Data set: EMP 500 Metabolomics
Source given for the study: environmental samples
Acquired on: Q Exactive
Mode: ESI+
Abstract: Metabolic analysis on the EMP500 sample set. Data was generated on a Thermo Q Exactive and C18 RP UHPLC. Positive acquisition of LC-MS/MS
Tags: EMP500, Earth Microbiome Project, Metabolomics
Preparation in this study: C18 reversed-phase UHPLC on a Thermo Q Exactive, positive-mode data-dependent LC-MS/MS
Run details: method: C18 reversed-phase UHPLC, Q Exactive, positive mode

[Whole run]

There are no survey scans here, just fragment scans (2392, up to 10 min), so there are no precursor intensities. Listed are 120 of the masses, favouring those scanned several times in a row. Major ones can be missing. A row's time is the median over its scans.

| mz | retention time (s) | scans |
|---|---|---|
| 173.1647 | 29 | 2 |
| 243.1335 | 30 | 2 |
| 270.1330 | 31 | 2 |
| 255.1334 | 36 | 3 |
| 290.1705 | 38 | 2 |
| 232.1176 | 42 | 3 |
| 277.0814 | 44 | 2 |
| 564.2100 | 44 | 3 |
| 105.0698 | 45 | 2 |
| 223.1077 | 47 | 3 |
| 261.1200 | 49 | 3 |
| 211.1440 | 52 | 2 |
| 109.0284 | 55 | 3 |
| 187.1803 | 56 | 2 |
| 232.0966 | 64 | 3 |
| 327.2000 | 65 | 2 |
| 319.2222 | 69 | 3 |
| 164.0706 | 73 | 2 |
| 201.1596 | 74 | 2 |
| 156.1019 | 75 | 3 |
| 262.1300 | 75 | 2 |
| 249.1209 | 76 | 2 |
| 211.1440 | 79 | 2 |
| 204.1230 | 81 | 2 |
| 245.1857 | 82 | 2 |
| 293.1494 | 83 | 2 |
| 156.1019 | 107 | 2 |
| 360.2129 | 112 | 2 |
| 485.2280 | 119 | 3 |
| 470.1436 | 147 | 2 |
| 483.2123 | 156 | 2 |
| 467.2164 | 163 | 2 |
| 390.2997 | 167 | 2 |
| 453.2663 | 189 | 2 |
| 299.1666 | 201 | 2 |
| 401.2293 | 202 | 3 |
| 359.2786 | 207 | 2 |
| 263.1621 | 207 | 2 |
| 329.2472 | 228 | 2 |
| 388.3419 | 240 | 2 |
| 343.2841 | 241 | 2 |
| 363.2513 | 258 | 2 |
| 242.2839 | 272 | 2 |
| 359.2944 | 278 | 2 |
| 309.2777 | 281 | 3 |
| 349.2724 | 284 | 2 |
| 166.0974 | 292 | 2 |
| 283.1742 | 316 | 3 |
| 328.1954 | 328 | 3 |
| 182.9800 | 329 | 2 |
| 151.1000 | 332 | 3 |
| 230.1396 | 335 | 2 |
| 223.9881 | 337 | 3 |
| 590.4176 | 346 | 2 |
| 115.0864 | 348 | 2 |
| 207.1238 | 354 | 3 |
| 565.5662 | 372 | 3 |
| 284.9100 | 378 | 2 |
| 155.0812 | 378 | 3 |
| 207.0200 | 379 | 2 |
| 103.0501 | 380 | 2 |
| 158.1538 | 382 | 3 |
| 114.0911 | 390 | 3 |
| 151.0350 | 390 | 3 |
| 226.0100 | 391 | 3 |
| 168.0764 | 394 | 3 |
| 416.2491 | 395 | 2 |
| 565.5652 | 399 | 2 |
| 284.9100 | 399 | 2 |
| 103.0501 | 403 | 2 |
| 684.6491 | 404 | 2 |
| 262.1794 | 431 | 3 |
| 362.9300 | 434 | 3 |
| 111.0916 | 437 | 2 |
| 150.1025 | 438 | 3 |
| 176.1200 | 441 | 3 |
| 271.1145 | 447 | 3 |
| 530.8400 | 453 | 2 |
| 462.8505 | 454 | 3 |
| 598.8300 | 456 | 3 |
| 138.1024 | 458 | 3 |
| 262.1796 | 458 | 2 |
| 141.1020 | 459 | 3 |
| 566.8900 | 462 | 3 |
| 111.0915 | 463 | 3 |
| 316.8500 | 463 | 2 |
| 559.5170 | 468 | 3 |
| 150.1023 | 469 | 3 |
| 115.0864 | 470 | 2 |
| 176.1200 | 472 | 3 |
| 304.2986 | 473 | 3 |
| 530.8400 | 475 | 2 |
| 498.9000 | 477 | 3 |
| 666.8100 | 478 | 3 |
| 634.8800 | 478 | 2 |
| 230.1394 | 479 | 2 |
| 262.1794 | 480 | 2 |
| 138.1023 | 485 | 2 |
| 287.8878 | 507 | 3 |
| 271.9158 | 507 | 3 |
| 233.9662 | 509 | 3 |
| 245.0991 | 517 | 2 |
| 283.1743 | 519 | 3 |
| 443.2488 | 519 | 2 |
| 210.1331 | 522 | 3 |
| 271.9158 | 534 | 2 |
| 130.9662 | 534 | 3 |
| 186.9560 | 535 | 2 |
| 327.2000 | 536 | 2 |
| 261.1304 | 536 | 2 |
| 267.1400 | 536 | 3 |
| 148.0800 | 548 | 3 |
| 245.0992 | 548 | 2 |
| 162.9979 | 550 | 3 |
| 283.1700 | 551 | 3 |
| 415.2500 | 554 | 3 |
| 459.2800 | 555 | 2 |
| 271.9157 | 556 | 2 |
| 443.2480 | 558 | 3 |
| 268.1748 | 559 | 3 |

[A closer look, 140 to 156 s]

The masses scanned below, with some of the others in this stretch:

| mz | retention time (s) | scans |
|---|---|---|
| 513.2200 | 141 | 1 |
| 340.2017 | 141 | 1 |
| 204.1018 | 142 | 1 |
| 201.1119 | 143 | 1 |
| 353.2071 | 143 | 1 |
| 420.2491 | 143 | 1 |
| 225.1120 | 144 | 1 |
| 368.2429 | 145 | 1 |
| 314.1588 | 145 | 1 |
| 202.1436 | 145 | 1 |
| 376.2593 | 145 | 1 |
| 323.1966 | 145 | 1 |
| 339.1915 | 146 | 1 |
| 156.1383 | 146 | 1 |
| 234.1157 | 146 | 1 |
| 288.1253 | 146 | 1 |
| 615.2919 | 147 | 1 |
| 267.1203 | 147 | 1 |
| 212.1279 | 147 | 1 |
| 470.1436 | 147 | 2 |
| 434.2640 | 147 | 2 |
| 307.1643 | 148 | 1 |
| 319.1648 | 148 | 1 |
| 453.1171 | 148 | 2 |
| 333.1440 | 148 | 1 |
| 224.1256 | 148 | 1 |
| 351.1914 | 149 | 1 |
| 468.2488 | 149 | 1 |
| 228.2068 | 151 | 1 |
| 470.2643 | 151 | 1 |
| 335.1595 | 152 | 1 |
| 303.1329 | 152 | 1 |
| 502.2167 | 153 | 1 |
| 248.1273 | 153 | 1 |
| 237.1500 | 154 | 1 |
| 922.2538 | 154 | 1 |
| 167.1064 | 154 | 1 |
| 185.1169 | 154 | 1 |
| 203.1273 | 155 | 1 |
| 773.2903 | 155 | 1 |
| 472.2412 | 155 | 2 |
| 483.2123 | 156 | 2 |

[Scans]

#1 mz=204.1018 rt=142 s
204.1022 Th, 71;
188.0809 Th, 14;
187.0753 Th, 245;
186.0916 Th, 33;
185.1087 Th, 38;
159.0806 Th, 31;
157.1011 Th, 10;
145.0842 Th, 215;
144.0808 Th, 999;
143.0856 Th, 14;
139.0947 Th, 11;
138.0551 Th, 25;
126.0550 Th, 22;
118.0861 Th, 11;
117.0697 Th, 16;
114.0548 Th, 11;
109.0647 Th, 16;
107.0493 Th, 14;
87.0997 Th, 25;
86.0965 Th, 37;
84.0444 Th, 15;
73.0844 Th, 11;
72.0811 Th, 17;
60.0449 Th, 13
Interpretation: Fragments: 187.0753 C12H11O2+, 144.0808 C10H10N+. The ion is C12H14NO2+. Class: Indoles and derivatives.

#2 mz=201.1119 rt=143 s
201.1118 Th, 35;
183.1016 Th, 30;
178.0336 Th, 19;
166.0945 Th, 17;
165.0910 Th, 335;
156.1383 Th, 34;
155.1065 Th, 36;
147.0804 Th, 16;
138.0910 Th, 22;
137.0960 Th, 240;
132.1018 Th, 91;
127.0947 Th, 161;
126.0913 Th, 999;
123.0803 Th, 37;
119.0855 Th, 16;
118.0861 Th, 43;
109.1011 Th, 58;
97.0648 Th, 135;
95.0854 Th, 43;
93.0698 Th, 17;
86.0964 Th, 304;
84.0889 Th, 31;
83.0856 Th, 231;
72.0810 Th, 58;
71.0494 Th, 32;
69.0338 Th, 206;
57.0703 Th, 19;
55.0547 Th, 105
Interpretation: Losses from the precursor: 2 H2O to 165.0910, CH2O2 + H2O to 137.0960, C6H10O4 to 55.0547. Small ions: 137.0960 C9H13O+, 126.0913 C7H12NO+, 97.0648 C6H9O+, 83.0856 C6H11+, 69.0338 C4H5O+. Formula: undetermined. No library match.

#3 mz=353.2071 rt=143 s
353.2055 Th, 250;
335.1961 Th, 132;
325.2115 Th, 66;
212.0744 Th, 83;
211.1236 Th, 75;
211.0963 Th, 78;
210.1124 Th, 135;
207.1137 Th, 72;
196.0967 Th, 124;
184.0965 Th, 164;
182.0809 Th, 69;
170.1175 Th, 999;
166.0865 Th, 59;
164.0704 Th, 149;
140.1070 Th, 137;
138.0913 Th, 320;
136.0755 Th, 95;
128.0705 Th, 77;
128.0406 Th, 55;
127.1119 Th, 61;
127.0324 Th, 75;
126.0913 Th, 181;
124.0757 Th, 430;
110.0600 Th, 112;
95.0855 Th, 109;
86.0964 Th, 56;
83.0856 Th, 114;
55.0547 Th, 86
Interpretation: Losses from the precursor: H2O to 335.1961. Ion formula probably C18H29N2O5+. This scan alone may not settle the call.

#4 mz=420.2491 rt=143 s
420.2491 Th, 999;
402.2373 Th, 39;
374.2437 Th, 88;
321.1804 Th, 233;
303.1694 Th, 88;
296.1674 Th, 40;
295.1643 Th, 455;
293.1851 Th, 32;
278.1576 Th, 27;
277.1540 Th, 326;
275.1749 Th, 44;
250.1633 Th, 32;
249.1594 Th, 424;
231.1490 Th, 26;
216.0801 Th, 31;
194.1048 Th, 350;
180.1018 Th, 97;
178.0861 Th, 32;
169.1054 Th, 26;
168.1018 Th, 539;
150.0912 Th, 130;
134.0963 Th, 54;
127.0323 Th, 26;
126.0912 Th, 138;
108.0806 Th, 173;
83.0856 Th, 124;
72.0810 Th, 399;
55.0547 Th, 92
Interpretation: Assigned ions: 295.1643 C15H23N2O4+, 168.1018 C9H14NO2+. The ion is C22H34N3O5+.

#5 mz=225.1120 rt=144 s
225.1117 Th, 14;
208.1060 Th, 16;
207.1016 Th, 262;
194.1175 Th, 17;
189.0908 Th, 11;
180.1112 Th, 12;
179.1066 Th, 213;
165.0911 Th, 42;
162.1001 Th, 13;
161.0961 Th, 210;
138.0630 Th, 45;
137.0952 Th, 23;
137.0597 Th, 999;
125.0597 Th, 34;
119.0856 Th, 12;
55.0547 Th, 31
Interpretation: Peaks explained: 207.1016 C12H15O3+, 179.1066 C11H15O2+, 137.0597 C8H9O2+. Ion C12H17O4+, likely [M+H]+ of C12H16O4; structure open.

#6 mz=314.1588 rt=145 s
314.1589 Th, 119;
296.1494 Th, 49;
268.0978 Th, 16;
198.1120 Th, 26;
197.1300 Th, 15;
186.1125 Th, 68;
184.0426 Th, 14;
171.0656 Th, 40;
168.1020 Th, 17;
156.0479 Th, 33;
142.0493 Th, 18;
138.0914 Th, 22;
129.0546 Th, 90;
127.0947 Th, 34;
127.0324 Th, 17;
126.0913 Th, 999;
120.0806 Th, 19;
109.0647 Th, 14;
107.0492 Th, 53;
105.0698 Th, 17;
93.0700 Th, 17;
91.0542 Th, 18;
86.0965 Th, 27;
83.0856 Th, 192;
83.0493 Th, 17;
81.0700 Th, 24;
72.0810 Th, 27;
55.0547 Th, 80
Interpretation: Fragment formulas: 126.0913 C7H12NO+, 83.0856 C6H11+. The ion is C15H24NO6+.

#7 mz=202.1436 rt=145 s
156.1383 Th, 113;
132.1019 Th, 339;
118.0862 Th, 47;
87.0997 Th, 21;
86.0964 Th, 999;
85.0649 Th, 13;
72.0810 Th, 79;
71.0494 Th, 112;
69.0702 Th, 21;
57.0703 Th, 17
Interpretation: Assigned product ions: 156.1383 C9H18NO+, 132.1019 C6H14NO2+, 118.0862 C5H12NO2+, 86.0964 C5H12N+, 72.0810 C4H10N+, 71.0494 C4H7O+. Ion C10H20NO3+, likely [M+H]+ of C10H19NO3; structure open. Class: Carboxylic acids and derivatives.

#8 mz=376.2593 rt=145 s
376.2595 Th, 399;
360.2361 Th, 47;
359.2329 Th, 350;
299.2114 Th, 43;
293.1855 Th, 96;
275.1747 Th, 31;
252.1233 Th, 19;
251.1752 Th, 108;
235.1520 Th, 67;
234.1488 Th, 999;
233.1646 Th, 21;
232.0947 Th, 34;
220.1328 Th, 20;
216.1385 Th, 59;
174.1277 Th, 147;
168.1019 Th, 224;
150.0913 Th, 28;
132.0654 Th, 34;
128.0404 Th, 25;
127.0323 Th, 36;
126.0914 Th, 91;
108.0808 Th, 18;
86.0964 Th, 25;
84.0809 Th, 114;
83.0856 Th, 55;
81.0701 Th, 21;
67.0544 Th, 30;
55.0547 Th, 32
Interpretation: Assigned ions: 359.2329 C21H31N2O3+, 234.1488 C14H20NO2+, 174.1277 C12H16N+, 168.1019 C9H14NO2+. Ion C21H34N3O3+, likely [M+H]+ of C21H33N3O3; structure open.

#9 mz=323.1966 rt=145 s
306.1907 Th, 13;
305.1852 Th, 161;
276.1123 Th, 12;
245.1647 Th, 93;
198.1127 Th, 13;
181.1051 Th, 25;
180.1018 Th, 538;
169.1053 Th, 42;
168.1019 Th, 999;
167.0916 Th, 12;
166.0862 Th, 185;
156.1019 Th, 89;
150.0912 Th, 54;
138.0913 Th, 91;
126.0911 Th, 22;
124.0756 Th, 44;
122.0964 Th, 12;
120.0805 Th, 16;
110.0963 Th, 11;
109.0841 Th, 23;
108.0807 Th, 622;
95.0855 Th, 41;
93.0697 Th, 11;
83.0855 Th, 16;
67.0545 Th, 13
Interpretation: Peaks explained: 305.1852 C17H25N2O3+, 245.1647 C15H21N2O+, 180.1018 C10H14NO2+, 168.1019 C9H14NO2+, 166.0862 C9H12NO2+, 108.0807 C7H10N+. Ion formula probably C17H27N2O4+.

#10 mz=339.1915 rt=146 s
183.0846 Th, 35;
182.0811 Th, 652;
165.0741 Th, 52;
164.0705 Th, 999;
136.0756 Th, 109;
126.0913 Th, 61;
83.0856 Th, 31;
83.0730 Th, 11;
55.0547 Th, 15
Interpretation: Ion formula probably C20H28NaO3+. Another ion of the same compound would help confirm this. Much of the strong signal is not assigned to this ion.

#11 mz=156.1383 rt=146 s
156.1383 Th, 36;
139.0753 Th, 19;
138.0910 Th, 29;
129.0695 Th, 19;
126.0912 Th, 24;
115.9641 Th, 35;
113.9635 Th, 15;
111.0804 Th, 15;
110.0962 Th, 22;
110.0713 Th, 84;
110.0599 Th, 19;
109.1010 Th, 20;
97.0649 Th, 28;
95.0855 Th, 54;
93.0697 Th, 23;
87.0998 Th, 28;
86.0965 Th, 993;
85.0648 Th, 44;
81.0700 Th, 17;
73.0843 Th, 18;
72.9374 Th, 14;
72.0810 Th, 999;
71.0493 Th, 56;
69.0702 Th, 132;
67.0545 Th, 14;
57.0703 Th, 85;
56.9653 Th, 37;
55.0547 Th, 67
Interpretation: Peaks explained: 86.0965 C5H12N+, 72.0810 C4H10N+, 69.0702 C5H9+, 57.0703 C4H9+. Ion C9H18NO+, likely [M+H]+ of C9H17NO; structure open.

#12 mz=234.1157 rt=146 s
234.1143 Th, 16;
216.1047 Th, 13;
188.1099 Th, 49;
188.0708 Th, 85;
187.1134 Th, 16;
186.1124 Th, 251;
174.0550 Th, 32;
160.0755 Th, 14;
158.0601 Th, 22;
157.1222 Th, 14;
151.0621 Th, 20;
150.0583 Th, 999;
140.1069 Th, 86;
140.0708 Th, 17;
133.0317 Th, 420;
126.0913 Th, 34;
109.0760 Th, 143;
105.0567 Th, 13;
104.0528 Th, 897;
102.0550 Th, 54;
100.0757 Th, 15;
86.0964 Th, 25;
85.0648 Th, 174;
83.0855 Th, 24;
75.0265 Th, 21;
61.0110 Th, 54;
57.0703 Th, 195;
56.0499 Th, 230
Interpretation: Fragment formulas: 150.0583 C5H12NO2S+, 133.0317 C5H9O2S+, 104.0528 C4H10NS+. Ion C10H20NO3S+, likely [M+H]+ of C10H19NO3S; structure open. Class: Carboxylic acids and derivatives.

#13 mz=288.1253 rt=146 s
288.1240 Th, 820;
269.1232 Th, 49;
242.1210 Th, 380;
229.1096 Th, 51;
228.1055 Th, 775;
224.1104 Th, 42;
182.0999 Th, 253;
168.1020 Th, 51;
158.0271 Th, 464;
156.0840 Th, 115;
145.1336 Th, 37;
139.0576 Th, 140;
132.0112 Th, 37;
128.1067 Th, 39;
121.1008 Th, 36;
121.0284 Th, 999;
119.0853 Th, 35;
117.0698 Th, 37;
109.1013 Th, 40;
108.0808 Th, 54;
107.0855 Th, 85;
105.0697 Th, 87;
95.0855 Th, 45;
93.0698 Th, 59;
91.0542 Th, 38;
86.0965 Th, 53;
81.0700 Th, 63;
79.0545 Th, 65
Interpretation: Losses from the precursor: CH2O2 to 242.1210, C2H4O2 to 228.1055, C5H8O4 to 156.0840. Fragment formulas: 121.0284 C7H5O2+, 107.0855 C8H11+, 105.0697 C8H9+, 93.0698 C7H9+, 81.0700 C6H9+, 79.0545 C6H7+. Ion formula probably C16H18NO4+.

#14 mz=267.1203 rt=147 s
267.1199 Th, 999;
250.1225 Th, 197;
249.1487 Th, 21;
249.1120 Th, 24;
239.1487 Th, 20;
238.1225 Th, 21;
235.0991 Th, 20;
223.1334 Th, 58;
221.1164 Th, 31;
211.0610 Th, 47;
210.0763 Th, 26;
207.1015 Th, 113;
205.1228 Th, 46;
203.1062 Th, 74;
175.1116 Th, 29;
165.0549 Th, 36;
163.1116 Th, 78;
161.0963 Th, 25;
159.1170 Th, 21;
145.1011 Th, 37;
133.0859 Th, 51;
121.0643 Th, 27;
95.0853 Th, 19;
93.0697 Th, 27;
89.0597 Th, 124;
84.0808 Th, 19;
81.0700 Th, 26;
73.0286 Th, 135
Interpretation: Ion formula probably C12H20NaO5+. This scan alone may not settle the call.

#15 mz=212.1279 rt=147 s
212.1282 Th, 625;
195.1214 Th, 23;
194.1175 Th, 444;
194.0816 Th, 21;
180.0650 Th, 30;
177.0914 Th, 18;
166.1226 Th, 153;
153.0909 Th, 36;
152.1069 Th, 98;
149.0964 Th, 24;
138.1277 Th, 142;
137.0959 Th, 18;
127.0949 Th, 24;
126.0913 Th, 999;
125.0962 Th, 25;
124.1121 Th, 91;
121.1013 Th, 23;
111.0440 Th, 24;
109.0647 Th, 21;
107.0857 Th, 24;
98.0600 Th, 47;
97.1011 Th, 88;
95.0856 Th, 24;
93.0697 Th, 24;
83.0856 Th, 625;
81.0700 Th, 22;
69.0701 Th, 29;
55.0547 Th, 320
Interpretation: Assigned ions: 194.1175 C11H16NO2+, 126.0913 C7H12NO+, 83.0856 C6H11+, 55.0547 C4H7+. The ion is C11H18NO3+.

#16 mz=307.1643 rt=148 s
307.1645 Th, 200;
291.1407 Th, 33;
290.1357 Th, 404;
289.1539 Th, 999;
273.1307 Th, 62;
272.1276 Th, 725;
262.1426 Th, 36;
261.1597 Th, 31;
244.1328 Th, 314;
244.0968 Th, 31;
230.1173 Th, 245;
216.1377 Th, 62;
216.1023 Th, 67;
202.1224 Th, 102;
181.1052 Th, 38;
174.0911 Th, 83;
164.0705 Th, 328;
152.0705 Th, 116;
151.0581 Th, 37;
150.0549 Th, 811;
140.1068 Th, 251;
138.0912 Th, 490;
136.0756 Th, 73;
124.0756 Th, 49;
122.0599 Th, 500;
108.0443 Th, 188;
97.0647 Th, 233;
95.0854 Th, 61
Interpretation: Assigned ions: 289.1539 C16H21N2O3+, 272.1276 C16H18NO3+, 150.0549 C8H8NO2+, 122.0599 C7H8NO+. The ion is C16H23N2O4+.

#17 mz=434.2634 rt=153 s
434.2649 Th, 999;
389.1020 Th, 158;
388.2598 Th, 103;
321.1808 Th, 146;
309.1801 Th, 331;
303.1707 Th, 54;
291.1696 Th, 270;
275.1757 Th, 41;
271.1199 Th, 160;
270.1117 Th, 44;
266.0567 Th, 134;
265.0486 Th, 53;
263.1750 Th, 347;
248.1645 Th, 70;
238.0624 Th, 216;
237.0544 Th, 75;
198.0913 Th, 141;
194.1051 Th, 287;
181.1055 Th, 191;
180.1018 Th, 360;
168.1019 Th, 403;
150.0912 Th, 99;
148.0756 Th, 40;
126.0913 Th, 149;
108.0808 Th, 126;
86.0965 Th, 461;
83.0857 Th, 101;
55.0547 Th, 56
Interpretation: Assigned ions: 180.1018 C10H14NO2+, 168.1019 C9H14NO2+, 86.0965 C5H12N+. The ion is C23H36N3O5+.

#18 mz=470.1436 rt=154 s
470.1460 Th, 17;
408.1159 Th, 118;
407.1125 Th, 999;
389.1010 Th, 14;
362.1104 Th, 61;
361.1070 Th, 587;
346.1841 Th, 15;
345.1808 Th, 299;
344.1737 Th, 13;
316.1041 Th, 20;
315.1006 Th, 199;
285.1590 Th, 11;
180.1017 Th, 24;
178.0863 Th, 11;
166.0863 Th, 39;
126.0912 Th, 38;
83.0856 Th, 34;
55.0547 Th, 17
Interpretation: The ion is C24H24NO9+. Another ion of the same compound would help confirm this.

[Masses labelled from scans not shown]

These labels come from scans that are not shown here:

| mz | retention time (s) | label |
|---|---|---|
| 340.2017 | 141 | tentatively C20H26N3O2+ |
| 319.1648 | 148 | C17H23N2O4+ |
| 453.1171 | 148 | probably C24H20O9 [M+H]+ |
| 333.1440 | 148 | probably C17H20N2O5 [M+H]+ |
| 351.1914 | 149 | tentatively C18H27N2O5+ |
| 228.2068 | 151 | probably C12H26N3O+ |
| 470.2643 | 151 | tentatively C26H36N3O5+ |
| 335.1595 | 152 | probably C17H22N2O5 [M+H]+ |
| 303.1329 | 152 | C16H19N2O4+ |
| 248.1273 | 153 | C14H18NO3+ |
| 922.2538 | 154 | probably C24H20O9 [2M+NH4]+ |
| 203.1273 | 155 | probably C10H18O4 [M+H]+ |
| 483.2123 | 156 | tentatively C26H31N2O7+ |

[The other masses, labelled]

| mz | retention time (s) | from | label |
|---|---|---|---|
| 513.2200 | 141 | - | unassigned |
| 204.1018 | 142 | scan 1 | C12H14NO2+ |
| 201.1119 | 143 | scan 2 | unassigned |
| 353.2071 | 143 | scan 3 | tentatively C18H29N2O5+ |
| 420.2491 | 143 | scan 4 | C22H34N3O5+ |
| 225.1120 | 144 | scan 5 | probably C12H16O4 [M+H]+ |
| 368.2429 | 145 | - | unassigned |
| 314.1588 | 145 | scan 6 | C15H24NO6+ |
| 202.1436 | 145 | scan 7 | probably C10H19NO3 [M+H]+ |
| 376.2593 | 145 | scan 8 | probably C21H33N3O3 [M+H]+ |
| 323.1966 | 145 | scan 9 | tentatively C17H27N2O4+ |
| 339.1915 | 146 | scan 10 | tentatively C20H28NaO3+ (the spectrum may be mixed) |
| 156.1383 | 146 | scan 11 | probably C9H17NO [M+H]+ |
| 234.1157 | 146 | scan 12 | probably C10H19NO3S [M+H]+ |
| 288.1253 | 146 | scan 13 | tentatively C16H18NO4+ |
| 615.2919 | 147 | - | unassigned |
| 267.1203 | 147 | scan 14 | tentatively C12H20NaO5+ |
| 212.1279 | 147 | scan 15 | C11H18NO3+ |
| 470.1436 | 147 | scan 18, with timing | probably [M+NH4]+ of the molecule that gives 453.1171 (C24H20O9) |
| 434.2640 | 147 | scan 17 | C23H36N3O5+ |
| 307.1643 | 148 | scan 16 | C16H23N2O4+ |
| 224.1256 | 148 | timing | probably [M+Na]+ of the molecule that gives 202.1436 (C10H19NO3) |
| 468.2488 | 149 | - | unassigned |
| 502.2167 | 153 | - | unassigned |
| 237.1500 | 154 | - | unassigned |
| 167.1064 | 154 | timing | probably [M+H-2H2O]+ of the molecule that gives 203.1273 (C10H18O4) |
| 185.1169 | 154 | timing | probably [M+H-H2O]+ of the molecule that gives 203.1273 (C10H18O4) |
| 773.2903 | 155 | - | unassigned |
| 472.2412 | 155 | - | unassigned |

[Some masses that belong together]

- At 145 s, 2 masses probably come from one molecule, C10H19NO3: 202.1436 [M+H]+ and 224.1256 [M+Na]+.
- At 148 s, 2 masses probably come from one molecule, C24H20O9: 453.1171 [M+H]+ and 470.1436 [M+NH4]+.
- At 155 s, 3 masses probably come from one molecule, C10H18O4: 203.1273 [M+H]+, 185.1169 [M+H-H2O]+ and 167.1064 [M+H-2H2O]+.